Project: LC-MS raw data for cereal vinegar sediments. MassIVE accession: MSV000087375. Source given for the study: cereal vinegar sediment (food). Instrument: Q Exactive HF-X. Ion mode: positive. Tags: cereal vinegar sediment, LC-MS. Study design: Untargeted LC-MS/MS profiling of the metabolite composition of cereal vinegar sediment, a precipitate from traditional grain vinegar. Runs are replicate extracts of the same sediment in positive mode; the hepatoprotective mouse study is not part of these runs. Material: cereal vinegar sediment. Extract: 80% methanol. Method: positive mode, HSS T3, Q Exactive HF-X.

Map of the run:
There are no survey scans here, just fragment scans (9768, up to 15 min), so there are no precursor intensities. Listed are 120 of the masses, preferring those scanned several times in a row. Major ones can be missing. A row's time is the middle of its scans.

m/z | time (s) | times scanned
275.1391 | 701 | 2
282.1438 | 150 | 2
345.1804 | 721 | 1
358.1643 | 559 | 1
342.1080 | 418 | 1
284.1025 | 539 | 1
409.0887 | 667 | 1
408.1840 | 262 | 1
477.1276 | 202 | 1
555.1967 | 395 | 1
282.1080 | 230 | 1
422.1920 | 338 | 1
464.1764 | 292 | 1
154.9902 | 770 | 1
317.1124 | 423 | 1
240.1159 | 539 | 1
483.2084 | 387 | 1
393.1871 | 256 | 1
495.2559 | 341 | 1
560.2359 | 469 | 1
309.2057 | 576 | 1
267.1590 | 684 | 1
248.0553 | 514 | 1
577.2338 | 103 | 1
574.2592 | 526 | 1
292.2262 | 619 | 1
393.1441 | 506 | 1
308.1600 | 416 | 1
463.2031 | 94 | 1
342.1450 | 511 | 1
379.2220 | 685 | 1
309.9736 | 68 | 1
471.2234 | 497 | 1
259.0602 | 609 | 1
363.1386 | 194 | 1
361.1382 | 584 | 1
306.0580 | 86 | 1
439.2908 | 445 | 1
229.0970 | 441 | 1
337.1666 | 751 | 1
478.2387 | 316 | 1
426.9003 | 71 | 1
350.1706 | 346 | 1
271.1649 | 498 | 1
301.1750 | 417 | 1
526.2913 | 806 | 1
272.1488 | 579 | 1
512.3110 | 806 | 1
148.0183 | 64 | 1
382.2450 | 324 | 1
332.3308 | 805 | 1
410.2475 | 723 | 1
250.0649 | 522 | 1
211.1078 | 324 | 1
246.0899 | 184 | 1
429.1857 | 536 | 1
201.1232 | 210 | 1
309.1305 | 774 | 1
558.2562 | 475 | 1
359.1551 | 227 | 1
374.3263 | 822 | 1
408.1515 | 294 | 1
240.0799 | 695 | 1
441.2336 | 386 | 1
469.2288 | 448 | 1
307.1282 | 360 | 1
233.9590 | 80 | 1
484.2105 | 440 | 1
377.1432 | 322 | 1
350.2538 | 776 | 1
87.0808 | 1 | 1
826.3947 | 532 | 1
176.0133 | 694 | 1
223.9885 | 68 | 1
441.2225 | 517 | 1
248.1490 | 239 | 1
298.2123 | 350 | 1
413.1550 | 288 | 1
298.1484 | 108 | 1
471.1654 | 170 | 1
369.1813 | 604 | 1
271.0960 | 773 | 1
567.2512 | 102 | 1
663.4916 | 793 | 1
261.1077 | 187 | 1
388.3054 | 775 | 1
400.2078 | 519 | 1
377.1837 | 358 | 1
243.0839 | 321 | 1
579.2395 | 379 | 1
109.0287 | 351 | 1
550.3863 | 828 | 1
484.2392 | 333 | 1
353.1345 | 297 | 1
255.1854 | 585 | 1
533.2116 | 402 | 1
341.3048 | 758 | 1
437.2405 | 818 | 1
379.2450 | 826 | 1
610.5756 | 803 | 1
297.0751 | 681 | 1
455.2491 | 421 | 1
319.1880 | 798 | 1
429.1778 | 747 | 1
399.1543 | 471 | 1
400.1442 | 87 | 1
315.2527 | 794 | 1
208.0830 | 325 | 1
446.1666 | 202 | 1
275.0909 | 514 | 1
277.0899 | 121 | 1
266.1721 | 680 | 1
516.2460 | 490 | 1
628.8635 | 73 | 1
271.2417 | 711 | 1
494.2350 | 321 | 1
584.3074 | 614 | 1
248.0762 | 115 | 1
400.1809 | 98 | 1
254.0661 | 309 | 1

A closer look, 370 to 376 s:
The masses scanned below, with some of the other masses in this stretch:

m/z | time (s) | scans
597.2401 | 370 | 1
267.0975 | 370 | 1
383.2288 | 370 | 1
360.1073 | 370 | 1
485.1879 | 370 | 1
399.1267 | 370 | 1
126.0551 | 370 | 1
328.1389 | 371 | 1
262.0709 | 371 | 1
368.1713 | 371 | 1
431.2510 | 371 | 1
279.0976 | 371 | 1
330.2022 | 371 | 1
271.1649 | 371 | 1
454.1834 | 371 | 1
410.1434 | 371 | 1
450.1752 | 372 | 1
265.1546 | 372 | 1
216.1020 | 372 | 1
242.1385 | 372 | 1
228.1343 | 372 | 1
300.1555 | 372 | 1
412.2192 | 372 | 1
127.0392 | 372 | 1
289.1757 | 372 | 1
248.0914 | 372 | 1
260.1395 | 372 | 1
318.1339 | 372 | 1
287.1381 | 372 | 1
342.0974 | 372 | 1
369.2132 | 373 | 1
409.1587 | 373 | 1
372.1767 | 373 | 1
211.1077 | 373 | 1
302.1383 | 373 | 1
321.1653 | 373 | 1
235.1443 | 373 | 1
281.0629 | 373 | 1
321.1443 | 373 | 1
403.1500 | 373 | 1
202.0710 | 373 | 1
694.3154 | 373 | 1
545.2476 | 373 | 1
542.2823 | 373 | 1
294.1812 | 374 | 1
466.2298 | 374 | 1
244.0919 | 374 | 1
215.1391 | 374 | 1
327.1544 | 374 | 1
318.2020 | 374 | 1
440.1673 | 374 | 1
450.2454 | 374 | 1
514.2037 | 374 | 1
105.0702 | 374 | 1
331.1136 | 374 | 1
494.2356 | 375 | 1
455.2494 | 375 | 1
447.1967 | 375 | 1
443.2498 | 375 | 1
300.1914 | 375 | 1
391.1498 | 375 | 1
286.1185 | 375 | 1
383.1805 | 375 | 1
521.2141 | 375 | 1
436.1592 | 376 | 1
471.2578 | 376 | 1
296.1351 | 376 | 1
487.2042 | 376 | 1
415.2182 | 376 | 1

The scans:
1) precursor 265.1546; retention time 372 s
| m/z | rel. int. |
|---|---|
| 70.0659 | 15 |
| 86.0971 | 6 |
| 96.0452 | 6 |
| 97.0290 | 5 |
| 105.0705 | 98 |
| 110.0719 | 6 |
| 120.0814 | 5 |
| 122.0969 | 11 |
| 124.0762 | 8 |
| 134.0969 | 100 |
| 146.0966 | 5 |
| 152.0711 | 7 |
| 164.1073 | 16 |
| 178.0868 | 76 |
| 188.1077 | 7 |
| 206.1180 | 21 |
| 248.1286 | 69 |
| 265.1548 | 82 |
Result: Ion formula C14H21N2O3+; adduct and structure open. Confidence 0.98.
Peak assignments:
  70.0659 = C4H8N+
  86.0971 = C5H12N+
  96.0452 = C5H6NO+
  97.0290 = C5H5O2+
  105.0705 = C8H9+
  120.0814 = C8H10N+
  122.0969 = C8H12N+
  124.0762 = C7H10NO+
  134.0969 = C9H12N+
  146.0966 = C10H12N+
  152.0711 = C8H10NO2+
  164.1073 = C10H14NO+
  178.0868 = C10H12NO2+ (C4H9NO lost)
  188.1077 = C12H14NO+ (C2H7NO2 lost)
  206.1180 = C12H16NO2+ (C2H5NO lost)
  248.1286 = C14H18NO3+ (NH3 lost)
  265.1548 = C14H21N2O3+ (precursor)

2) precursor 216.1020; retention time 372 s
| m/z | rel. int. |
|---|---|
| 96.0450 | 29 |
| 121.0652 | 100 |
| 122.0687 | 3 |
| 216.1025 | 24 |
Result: C13H14NO2+; most likely C13H13NO2 as [M+H]+. No structure assigned. Confidence 0.81.
Peak assignments:
  96.0450 = C5H6NO+
  121.0652 = C8H9O+ (C5H5NO lost)
  216.1025 = C13H14NO2+ (precursor)

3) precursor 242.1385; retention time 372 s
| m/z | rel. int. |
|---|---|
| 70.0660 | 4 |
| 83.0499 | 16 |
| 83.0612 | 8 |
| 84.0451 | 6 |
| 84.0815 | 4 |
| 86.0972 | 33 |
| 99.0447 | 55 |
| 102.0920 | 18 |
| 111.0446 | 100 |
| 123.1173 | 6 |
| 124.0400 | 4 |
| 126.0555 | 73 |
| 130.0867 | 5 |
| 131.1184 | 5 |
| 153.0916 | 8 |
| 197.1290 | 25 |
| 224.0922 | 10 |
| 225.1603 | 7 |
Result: C12H20NO4+; most likely C12H19NO4 as [M+H]+. No structure assigned. Confidence 1.00. Likely class: Carboxylic acids and derivatives.
Peak assignments:
  70.0660 = C4H8N+
  83.0499 = C5H7O+
  84.0451 = C4H6NO+
  84.0815 = C5H10N+
  86.0972 = C5H12N+
  99.0447 = C5H7O2+
  102.0920 = C5H12NO+
  111.0446 = C6H7O2+
  123.1173 = C9H15+
  124.0400 = C6H6NO2+
  126.0555 = C6H8NO2+
  130.0867 = C6H12NO2+
  153.0916 = C9H13O2+ (C3H7NO2 lost)

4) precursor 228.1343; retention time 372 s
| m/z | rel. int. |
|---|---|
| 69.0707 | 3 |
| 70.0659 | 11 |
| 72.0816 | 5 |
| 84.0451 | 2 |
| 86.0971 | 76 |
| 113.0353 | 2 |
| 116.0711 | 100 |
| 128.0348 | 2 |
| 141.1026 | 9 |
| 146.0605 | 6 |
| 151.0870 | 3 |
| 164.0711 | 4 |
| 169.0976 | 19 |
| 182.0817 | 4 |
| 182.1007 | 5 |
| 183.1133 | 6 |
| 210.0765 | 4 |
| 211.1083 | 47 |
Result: Ion formula C10H18N3O3+; adduct and structure open. Confidence 0.95.
Peak assignments:
  70.0659 = C4H8N+
  72.0816 = C4H10N+
  86.0971 = C5H12N+
  116.0711 = C5H10NO2+
  141.1026 = C7H13N2O+ (C3H5NO2 lost)
  146.0605 = C9H8NO+
  169.0976 = C8H13N2O2+ (C2H5NO lost)
  182.0817 = C9H12NO3+ (CH6N2 lost)
  183.1133 = C9H15N2O2+ (CH3NO lost)
  211.1083 = C10H15N2O3+ (NH3 lost)

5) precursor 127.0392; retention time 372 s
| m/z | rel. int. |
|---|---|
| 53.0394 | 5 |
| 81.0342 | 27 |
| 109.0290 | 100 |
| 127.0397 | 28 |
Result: Ion formula C6H7O3+; adduct and structure open. Confidence 1.00.
Peak assignments:
  53.0394 = C4H5+ (C2H2O3 lost)
  81.0342 = C5H5O+ (CH2O2 lost)
  109.0290 = C6H5O2+ (H2O lost)
  127.0397 = C6H7O3+ (precursor)

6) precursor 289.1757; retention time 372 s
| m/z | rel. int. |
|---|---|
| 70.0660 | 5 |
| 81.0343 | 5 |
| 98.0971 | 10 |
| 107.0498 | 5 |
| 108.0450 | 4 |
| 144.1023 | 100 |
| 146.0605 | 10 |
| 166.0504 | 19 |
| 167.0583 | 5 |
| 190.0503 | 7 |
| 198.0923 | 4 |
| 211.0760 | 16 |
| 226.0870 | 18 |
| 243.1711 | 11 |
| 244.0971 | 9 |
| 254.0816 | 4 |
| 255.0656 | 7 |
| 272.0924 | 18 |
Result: C13H25N2O5+; most likely C13H24N2O5 as [M+H]+. No structure assigned. Confidence 0.79.
Peak assignments:
  70.0660 = C4H8N+
  81.0343 = C5H5O+
  98.0971 = C6H12N+
  107.0498 = C7H7O+
  108.0450 = C6H6NO+
  144.1023 = C7H14NO2+
  146.0605 = C9H8NO+
  243.1711 = C12H23N2O3+ (CH2O2 lost)

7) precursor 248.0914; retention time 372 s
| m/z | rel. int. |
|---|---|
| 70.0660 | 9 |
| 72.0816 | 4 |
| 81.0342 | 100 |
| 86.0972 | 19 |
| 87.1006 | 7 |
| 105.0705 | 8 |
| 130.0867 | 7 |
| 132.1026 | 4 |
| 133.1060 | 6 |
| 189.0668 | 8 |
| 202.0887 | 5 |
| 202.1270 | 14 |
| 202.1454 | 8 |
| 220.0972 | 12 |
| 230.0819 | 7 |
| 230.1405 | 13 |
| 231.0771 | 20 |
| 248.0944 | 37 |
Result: C13H14NO4+; most likely C13H13NO4 as [M+H]+. No structure assigned. Confidence 0.82.
Peak assignments:
  70.0660 = C4H8N+
  81.0342 = C5H5O+
  105.0705 = C8H9+
  220.0972 = C12H14NO3+ (CO lost)
  230.0819 = C13H12NO3+ (H2O lost)
  248.0944 = C13H14NO4+ (precursor)

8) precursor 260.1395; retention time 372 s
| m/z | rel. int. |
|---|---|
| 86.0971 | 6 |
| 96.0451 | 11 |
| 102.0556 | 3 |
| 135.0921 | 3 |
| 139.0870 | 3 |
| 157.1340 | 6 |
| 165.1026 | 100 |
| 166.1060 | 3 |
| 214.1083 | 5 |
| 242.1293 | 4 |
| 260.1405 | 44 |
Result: C14H18N3O2+; most likely C14H17N3O2 as [M+H]+. No structure assigned. Confidence 0.74.
Peak assignments:
  86.0971 = C5H12N+
  96.0451 = C5H6NO+
  165.1026 = C9H13N2O+ (C5H5NO lost)
  260.1405 = C14H18N3O2+ (precursor)

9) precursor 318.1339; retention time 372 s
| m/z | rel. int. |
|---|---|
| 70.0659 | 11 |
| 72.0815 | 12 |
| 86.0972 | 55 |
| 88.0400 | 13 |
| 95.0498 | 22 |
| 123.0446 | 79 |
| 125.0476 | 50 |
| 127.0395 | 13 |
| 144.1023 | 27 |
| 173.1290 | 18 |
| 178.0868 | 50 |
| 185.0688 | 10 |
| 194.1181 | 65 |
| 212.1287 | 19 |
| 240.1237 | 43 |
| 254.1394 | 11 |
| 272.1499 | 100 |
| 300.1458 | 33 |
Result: Small ions: 173.1290 C8H17N2O2+, 144.1023 C7H14NO2+, 127.0395 C6H7O3+, 123.0446 C7H7O2+, 95.0498 C6H7O+, 88.0400 C3H6NO2+, 86.0972 C5H12N+, 72.0815 C4H10N+, 70.0659 C4H8N+. Commonly read as 86.0972 (leucine or isoleucine immonium), though other structures fit. No confident formula. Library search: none.

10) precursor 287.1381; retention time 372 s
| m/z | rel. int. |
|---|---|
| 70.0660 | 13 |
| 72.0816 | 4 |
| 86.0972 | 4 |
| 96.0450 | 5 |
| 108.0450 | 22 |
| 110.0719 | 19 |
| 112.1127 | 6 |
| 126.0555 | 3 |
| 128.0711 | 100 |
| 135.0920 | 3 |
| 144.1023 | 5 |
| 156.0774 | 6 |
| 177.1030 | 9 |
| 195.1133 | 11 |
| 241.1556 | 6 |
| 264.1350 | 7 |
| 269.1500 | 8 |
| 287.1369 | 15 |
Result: Ion formula probably C16H19N2O3+. This ion alone may not settle the call. Confidence 0.60.
Peak assignments:
  70.0660 = C4H8N+
  86.0972 = C5H12N+
  96.0450 = C5H6NO+
  108.0450 = C6H6NO+
  112.1127 = C7H14N+
  128.0711 = C6H10NO2+
  144.1023 = C7H14NO2+
  177.1030 = C10H13N2O+
  195.1133 = C10H15N2O2+ (C6H4O lost)
  287.1369 = C16H19N2O3+ (precursor)

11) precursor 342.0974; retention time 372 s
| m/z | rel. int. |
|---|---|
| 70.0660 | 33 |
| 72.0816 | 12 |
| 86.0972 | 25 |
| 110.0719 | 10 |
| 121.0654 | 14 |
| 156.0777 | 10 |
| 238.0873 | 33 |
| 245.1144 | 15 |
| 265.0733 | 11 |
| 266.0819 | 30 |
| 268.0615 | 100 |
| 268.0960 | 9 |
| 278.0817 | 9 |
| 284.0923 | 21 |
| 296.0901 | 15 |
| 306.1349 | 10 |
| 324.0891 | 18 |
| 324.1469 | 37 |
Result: C18H16NO6+; most likely C18H15NO6 as [M+H]+. No structure assigned. Confidence 0.83.
Peak assignments:
  70.0660 = C4H8N+
  121.0654 = C8H9O+
  238.0873 = C15H12NO2+
  266.0819 = C16H12NO3+ (C2H4O3 lost)
  268.0615 = C15H10NO4+ (C3H6O2 lost)
  278.0817 = C17H12NO3+ (CH2O2 + H2O lost)
  284.0923 = C16H14NO4+ (C2H2O2 lost)
  324.0891 = C18H14NO5+ (H2O lost)

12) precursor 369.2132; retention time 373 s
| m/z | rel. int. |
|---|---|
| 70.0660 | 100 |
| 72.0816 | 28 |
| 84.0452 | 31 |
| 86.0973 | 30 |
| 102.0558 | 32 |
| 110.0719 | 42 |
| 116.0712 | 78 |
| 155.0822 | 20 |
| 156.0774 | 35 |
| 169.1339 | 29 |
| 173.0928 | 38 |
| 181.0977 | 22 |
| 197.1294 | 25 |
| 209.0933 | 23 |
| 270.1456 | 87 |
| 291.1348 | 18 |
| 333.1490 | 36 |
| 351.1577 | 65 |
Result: C17H29N4O5+; most likely C17H28N4O5 as [M+H]+. No structure assigned. Confidence 0.99.
Peak assignments:
  70.0660 = C4H8N+
  72.0816 = C4H10N+
  84.0452 = C4H6NO+
  86.0973 = C5H12N+
  102.0558 = C4H8NO2+
  110.0719 = C5H8N3+
  116.0712 = C5H10NO2+
  155.0822 = C7H11N2O2+
  156.0774 = C6H10N3O2+
  169.1339 = C9H17N2O+
  173.0928 = C7H13N2O3+
  181.0977 = C9H13N2O2+
  197.1294 = C10H17N2O2+
  209.0933 = C10H13N2O3+
  270.1456 = C12H20N3O4+ (C5H9NO lost)
  291.1348 = C15H19N2O4+

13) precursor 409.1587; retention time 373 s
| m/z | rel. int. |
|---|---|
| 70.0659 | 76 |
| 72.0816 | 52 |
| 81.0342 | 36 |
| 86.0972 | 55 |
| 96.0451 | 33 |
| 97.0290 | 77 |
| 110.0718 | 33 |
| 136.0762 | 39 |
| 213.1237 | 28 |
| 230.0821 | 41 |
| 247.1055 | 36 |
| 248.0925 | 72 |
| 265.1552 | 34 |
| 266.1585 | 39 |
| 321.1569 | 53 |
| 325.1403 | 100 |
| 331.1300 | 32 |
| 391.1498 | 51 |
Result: Level 4: C20H25FN2O4S | [M+H]+.
Peak assignments:
  70.0659 = C4H8N+
  72.0816 = C4H10N+
  86.0972 = C5H12N+
  136.0762 = C8H10NO+
  213.1237 = C10H17N2O3+
  230.0821 = C13H12NO3+
  248.0925 = C13H14NO4+
  265.1552 = C14H21N2O3+
  266.1585 = C15H24NOS+
  321.1569 = C18H24FNOS+•
  325.1403 = C16H22FN2O2S+ (C4H4O2 lost)
  331.1300 = C18H20FN2OS+ (C2H6O3 lost)
  391.1498 = C20H24FN2O3S+ (H2O lost)

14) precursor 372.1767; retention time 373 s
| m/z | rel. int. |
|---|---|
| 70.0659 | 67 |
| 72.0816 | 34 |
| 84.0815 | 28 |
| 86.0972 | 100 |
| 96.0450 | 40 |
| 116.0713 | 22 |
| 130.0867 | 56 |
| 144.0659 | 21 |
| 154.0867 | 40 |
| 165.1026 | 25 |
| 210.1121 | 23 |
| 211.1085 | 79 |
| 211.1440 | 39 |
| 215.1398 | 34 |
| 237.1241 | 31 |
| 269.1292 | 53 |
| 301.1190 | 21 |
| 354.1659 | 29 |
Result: Ranked ion formulas (unconfirmed): C16H26N3O7+ 0.87. The first would be C16H25N3O7 as [M+H]+. Assuming C16H26N3O7+: assigned product ions: 301.1190 C16H17N2O4+, 237.1241 C12H17N2O3+, 215.1398 C10H19N2O3+, 211.1440 C11H19N2O2+, 211.1085 C10H15N2O3+, 165.1026 C9H13N2O+, 154.0867 C8H12NO2+, 144.0659 C6H10NO3+, 130.0867 C6H12NO2+, 116.0713 C5H10NO2+, 96.0450 C5H6NO+, 86.0972 C5H12N+, 84.0815 C5H10N+, 72.0816 C4H10N+, 70.0659 C4H8N+. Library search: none.

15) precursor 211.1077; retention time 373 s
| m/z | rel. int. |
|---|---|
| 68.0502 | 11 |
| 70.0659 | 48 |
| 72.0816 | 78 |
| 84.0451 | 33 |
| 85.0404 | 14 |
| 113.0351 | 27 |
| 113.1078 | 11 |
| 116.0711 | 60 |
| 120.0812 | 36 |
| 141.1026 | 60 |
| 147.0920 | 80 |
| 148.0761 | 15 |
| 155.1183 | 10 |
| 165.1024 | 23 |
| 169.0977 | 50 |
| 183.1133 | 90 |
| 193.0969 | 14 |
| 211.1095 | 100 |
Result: Ion formula C10H15N2O3+; adduct and structure open. Confidence 1.00.
Peak assignments:
  68.0502 = C4H6N+
  70.0659 = C4H8N+
  72.0816 = C4H10N+
  84.0451 = C4H6NO+
  85.0404 = C3H5N2O+
  113.0351 = C4H5N2O2+ (C6H10O lost)
  113.1078 = C6H13N2+ (C4H2O3 lost)
  116.0711 = C5H10NO2+ (C5H5NO lost)
  120.0812 = C8H10N+ (C2H5NO3 lost)
  141.1026 = C7H13N2O+ (C3H2O2 lost)
  147.0920 = C9H11N2+ (CH2O2 + H2O lost)
  148.0761 = C9H10NO+ (CH5NO2 lost)
  155.1183 = C8H15N2O+ (C2O2 lost)
  165.1024 = C9H13N2O+ (CH2O2 lost)
  169.0977 = C8H13N2O2+ (C2H2O lost)
  183.1133 = C9H15N2O2+ (CO lost)
  211.1095 = C10H15N2O3+ (precursor)

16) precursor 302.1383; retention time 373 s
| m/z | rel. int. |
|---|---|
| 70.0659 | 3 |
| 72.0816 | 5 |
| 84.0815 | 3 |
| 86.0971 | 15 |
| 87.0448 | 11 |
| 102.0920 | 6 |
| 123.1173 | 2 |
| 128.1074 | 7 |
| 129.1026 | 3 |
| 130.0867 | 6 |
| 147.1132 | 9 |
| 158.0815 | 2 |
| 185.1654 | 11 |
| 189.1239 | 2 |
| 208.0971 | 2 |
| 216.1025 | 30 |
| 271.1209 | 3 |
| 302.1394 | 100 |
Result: Ion formula probably C17H20NO4+. Confidence 0.72.
Peak assignments:
  70.0659 = C4H8N+
  72.0816 = C4H10N+
  84.0815 = C5H10N+
  86.0971 = C5H12N+
  87.0448 = C4H7O2+
  102.0920 = C5H12NO+
  123.1173 = C9H15+
  128.1074 = C7H14NO+
  130.0867 = C6H12NO2+
  158.0815 = C7H12NO3+
  208.0971 = C11H14NO3+ (C6H6O lost)
  216.1025 = C13H14NO2+ (C4H6O2 lost)
  271.1209 = C16H17NO3+•
  302.1394 = C17H20NO4+ (precursor)

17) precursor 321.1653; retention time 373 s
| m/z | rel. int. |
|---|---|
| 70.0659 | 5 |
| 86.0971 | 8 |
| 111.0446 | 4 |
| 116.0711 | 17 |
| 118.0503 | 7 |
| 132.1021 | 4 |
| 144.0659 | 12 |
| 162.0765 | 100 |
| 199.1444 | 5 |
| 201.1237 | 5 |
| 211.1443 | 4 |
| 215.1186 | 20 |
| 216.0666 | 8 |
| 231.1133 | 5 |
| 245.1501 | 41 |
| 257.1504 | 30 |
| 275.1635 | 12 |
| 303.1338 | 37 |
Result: C13H25N2O7+; most likely C13H24N2O7 as [M+H]+. No structure assigned. Confidence 0.98. Likely class: Carboxylic acids and derivatives.
Peak assignments:
  70.0659 = C4H8N+
  86.0971 = C5H12N+
  116.0711 = C5H10NO2+
  118.0503 = C4H8NO3+
  144.0659 = C6H10NO3+
  162.0765 = C6H12NO4+
  199.1444 = C10H19N2O2+
  201.1237 = C9H17N2O3+
  211.1443 = C11H19N2O2+
  231.1133 = C13H15N2O2+
  245.1501 = C11H21N2O4+ (C2H4O3 lost)
  257.1504 = C12H21N2O4+ (CH2O2 + H2O lost)

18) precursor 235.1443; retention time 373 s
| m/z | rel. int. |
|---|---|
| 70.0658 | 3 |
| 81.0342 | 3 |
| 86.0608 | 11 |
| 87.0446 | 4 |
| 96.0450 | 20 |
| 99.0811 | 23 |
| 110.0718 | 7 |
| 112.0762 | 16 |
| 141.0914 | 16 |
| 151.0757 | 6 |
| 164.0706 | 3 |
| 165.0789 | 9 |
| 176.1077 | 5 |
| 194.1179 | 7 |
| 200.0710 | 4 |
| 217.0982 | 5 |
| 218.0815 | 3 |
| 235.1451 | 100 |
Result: Ion formula C13H19N2O2+; adduct and structure open. May be an in-source fragment. Confidence 0.94.
Peak assignments:
  70.0658 = C4H8N+
  81.0342 = C5H5O+
  86.0608 = C4H8NO+
  87.0446 = C4H7O2+
  96.0450 = C5H6NO+
  99.0811 = C6H11O+
  112.0762 = C6H10NO+
  141.0914 = C8H13O2+ (C5H6N2 lost)
  151.0757 = C9H11O2+ (C4H8N2 lost)
  164.0706 = C9H10NO2+ (C4H9N lost)
  165.0789 = C9H11NO2+•
  176.1077 = C11H14NO+ (C2H5NO lost)
  194.1179 = C11H16NO2+ (C2H3N lost)
  235.1451 = C13H19N2O2+ (precursor)

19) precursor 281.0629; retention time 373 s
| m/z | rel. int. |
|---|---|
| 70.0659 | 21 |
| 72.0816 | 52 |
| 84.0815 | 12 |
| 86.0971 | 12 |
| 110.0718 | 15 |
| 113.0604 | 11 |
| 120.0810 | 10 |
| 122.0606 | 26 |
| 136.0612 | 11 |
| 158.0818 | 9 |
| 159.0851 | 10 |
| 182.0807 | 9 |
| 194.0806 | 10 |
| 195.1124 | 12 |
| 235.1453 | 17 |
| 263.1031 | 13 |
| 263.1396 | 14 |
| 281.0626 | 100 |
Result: Small ions: 113.0604 C6H9O2+, 72.0816 C4H10N+, 70.0659 C4H8N+. Commonly read as 70.0659 (proline immonium), though other structures fit. No confident formula. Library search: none.

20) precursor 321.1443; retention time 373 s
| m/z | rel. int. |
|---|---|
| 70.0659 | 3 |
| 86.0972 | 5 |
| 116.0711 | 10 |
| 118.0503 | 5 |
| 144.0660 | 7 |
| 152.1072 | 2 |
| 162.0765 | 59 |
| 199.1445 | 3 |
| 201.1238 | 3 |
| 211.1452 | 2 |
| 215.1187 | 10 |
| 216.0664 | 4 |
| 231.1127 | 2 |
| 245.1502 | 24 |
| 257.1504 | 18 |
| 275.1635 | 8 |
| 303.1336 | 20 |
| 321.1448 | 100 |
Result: Ion formula probably C16H21N2O5+. Confidence 0.84.
Peak assignments:
  70.0659 = C4H8N+
  86.0972 = C5H12N+
  116.0711 = C5H10NO2+
  118.0503 = C4H8NO3+
  144.0660 = C6H10NO3+
  162.0765 = C6H12NO4+
  201.1238 = C9H17N2O3+
  215.1187 = C13H15N2O+
  216.0664 = C12H10NO3+
  321.1448 = C16H21N2O5+ (precursor)

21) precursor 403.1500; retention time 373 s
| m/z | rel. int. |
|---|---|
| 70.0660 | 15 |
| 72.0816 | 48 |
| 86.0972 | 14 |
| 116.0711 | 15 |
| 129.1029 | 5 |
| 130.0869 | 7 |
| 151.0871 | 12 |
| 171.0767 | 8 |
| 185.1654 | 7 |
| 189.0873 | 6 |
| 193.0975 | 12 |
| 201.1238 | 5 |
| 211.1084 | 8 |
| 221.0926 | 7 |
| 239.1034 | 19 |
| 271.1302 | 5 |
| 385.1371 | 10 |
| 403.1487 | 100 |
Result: Ranked ion formulas (unconfirmed): C20H23N2O7+ 0.89. The first would be C20H22N2O7 as [M+H]+. Assuming C20H23N2O7+: peaks explained: 271.1302 C12H19N2O5+, 239.1034 C11H15N2O4+, 221.0926 C11H13N2O3+, 211.1084 C10H15N2O3+, 201.1238 C9H17N2O3+, 193.0975 C10H13N2O2+, 189.0873 C7H13N2O4+, 171.0767 C7H11N2O3+, 151.0871 C8H11N2O+, 130.0869 C6H12NO2+, 129.1029 C6H13N2O+, 116.0711 C5H10NO2+, 86.0972 C5H12N+, 72.0816 C4H10N+, 70.0660 C4H8N+. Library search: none.

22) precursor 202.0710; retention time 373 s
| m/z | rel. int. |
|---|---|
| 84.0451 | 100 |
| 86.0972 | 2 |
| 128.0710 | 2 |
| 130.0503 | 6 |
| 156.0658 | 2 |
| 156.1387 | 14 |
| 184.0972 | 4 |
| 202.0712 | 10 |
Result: Ion formula C8H12NO5+; adduct and structure open. Confidence 0.97.
Peak assignments:
  84.0451 = C4H6NO+
  130.0503 = C5H8NO3+ (C3H4O2 lost)
  202.0712 = C8H12NO5+ (precursor)

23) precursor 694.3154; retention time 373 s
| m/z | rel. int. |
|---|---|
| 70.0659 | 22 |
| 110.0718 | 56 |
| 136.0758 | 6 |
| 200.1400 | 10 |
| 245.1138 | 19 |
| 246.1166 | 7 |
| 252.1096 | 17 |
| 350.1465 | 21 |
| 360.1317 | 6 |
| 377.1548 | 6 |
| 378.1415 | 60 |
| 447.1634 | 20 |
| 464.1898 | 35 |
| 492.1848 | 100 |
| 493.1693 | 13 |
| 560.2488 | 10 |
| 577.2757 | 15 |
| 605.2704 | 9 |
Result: Small ions: 136.0758 C8H10NO+, 110.0718 C5H8N3+, 70.0659 C4H8N+. Commonly read as 110.0718 (histidine immonium), 70.0659 (proline immonium), though other structures fit. No confident formula. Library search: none.

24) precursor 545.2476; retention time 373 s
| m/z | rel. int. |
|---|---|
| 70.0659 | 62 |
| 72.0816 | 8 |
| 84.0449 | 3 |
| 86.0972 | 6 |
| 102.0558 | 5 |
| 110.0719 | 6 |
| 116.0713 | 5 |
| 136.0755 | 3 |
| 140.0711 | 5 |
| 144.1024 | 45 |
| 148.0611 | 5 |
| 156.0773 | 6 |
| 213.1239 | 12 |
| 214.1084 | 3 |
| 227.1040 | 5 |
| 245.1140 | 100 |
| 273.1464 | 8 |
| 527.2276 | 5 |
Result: Small ions: 156.0773 C6H10N3O2+, 148.0611 C5H10NO4+, 144.1024 C7H14NO2+, 140.0711 C7H10NO2+, 110.0719 C5H8N3+, 86.0972 C5H12N+, 70.0659 C4H8N+. Commonly read as 70.0659 (proline immonium), though other structures fit. No confident formula. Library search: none.

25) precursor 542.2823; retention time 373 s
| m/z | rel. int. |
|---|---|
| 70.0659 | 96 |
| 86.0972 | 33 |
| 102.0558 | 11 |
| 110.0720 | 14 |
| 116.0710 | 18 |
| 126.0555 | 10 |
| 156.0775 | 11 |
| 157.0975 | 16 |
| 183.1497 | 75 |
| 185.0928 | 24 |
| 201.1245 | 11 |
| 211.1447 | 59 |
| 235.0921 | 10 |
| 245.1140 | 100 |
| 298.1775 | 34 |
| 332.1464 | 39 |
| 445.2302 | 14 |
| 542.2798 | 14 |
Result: Small ions: 157.0975 C7H13N2O2+, 156.0775 C6H10N3O2+, 126.0555 C6H8NO2+, 116.0710 C5H10NO2+, 110.0720 C5H8N3+, 102.0558 C4H8NO2+, 86.0972 C5H12N+, 70.0659 C4H8N+. Commonly read as 86.0972 (leucine or isoleucine immonium), 70.0659 (proline immonium), though other structures fit. No confident formula. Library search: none.

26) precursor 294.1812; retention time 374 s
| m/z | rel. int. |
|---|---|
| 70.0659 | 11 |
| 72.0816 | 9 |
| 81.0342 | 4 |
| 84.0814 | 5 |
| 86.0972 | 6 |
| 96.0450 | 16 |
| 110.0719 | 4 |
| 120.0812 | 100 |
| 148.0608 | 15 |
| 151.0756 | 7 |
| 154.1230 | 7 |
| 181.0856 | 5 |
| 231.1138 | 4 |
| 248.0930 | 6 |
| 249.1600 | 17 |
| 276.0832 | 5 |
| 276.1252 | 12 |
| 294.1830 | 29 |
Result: Ion formula probably C15H24N3O3+. Confidence 0.81. Likely class: Carboxylic acids and derivatives.
Peak assignments:
  70.0659 = C4H8N+
  72.0816 = C4H10N+
  81.0342 = C5H5O+
  84.0814 = C5H10N+
  86.0972 = C5H12N+
  96.0450 = C5H6NO+
  120.0812 = C8H10N+
  151.0756 = C9H11O2+
  154.1230 = C9H16NO+
  231.1138 = C13H15N2O2+
  249.1600 = C14H21N2O2+ (CH3NO lost)
  294.1830 = C15H24N3O3+ (precursor)

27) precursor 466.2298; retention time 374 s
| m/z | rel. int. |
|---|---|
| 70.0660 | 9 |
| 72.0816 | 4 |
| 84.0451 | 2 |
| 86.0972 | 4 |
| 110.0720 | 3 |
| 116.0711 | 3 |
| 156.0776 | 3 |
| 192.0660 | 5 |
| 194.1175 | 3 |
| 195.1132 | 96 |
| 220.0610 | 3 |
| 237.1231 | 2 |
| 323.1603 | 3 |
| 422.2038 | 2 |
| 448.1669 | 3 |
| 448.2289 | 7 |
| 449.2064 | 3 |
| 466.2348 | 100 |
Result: Small ions: 70.0660 C4H8N+. No confident formula. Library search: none.

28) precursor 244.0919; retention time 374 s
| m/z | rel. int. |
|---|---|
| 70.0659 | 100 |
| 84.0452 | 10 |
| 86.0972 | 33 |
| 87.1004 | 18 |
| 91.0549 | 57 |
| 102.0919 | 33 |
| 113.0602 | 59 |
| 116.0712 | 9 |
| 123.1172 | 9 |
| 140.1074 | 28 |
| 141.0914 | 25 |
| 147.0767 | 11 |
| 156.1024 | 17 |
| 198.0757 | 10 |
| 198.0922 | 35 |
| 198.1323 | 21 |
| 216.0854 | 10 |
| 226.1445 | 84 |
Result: Small ions: 147.0767 C5H11N2O3+, 116.0712 C5H10NO2+, 113.0602 C6H9O2+, 102.0919 C5H12NO+, 91.0549 C7H7+, 86.0972 C5H12N+, 84.0452 C4H6NO+, 70.0659 C4H8N+. Commonly read as 91.0549 (benzyl or tropylium), 86.0972 (leucine or isoleucine immonium), 70.0659 (proline immonium), though other structures fit. No confident formula. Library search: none.

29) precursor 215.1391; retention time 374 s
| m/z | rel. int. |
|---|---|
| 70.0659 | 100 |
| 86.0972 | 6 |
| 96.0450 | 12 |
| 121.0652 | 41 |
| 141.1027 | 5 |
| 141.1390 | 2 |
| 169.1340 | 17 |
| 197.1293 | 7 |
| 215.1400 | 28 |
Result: Ion formula C10H19N2O3+; adduct and structure open. Confidence 1.00.
Peak assignments:
  70.0659 = C4H8N+
  86.0972 = C5H12N+
  96.0450 = C5H6NO+
  121.0652 = C8H9O+
  141.1027 = C7H13N2O+ (C3H6O2 lost)
  169.1340 = C9H17N2O+ (CH2O2 lost)
  197.1293 = C10H17N2O2+ (H2O lost)
  215.1400 = C10H19N2O3+ (precursor)

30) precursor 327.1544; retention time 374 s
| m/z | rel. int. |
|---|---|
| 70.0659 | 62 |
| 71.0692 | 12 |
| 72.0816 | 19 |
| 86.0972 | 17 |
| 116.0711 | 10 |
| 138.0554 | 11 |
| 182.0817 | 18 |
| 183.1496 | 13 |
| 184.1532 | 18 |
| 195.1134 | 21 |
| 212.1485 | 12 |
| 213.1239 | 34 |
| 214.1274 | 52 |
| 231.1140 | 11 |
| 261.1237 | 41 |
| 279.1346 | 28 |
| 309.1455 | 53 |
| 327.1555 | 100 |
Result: Ion formula probably C15H23N2O6+. Confidence 0.52.
Peak assignments:
  70.0659 = C4H8N+
  72.0816 = C4H10N+
  86.0972 = C5H12N+
  116.0711 = C5H10NO2+
  138.0554 = C7H8NO2+
  182.0817 = C9H12NO3+
  183.1496 = C10H19N2O+
  195.1134 = C10H15N2O2+
  213.1239 = C10H17N2O3+
  231.1140 = C13H15N2O2+
  261.1237 = C14H17N2O3+
  279.1346 = C14H19N2O4+ (CH4O2 lost)
  309.1455 = C15H21N2O5+ (H2O lost)
  327.1555 = C15H23N2O6+ (precursor)

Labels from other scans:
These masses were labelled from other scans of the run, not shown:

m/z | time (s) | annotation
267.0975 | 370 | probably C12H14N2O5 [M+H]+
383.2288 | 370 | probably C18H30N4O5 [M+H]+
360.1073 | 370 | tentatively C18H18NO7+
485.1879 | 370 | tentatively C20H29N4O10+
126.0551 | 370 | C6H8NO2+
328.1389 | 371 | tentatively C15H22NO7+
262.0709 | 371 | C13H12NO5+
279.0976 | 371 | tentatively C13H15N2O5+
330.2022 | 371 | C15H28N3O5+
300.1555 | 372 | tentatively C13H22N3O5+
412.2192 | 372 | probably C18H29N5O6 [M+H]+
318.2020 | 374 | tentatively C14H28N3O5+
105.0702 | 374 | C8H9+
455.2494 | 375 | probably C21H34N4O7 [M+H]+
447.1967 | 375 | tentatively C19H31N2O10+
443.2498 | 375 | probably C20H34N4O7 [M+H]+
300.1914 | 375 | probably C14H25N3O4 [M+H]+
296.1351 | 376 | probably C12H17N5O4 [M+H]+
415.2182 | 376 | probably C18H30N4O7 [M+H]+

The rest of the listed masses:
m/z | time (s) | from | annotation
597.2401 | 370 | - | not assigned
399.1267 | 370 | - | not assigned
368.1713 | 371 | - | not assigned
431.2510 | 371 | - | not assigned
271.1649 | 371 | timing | probably [M+H-H2O]+ of the molecule that gives 289.1757 (C13H24N2O5)
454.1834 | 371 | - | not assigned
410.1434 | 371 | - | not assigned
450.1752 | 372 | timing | probably [M+K]+ of the molecule that gives 412.2192 (C18H29N5O6)
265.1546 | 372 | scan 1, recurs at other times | C14H21N2O3+ (perhaps background, or a peak's tail)
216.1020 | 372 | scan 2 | probably C13H13NO2 [M+H]+
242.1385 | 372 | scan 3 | probably C12H19NO4 [M+H]+
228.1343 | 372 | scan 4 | C10H18N3O3+
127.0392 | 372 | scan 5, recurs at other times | C6H7O3+ (perhaps background, or a peak's tail)
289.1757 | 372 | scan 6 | probably C13H24N2O5 [M+H]+
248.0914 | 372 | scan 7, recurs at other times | probably C13H13NO4 [M+H]+ (perhaps background, or a peak's tail)
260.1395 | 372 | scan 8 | probably C14H17N3O2 [M+H]+
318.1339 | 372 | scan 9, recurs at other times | not assigned (perhaps background, or a peak's tail)
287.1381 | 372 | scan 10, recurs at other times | tentatively C16H19N2O3+ (perhaps background, or a peak's tail)
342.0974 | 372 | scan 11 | probably C18H15NO6 [M+H]+
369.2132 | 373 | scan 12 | probably C17H28N4O5 [M+H]+
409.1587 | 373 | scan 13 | probably C20H25FN2O4S [M+H]+
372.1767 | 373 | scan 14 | not assigned
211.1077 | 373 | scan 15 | C10H15N2O3+
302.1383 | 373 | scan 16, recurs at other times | tentatively C17H20NO4+ (perhaps background, or a peak's tail)
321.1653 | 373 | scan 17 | probably C13H24N2O7 [M+H]+
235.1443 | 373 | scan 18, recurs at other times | probably C13H19N2O2+ (perhaps background, or a peak's tail)
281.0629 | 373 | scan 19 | not assigned
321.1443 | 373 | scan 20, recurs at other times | tentatively C16H21N2O5+ (perhaps background, or a peak's tail)
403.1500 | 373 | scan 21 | not assigned
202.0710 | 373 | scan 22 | C8H12NO5+
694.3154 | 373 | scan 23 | not assigned
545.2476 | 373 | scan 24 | not assigned
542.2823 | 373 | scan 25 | not assigned
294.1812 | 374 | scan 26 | tentatively C15H24N3O3+
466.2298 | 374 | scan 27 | not assigned
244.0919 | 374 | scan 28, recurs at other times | not assigned (perhaps background, or a peak's tail)
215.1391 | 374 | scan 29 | C10H19N2O3+
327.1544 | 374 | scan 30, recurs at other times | tentatively C15H23N2O6+ (perhaps background, or a peak's tail)
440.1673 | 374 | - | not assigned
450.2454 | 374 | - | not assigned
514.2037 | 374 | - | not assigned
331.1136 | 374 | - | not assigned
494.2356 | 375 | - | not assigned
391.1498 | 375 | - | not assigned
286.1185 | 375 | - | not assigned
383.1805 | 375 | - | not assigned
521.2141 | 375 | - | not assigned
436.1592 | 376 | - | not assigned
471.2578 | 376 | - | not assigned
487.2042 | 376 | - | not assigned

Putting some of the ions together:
- At 372 s, 2 masses probably come from one molecule, C18H29N5O6: 412.2192 [M+H]+ and 450.1752 [M+K]+.
- At 372 s, 2 masses probably come from one molecule, C13H24N2O5: 289.1757 [M+H]+ and 271.1649 [M+H-H2O]+.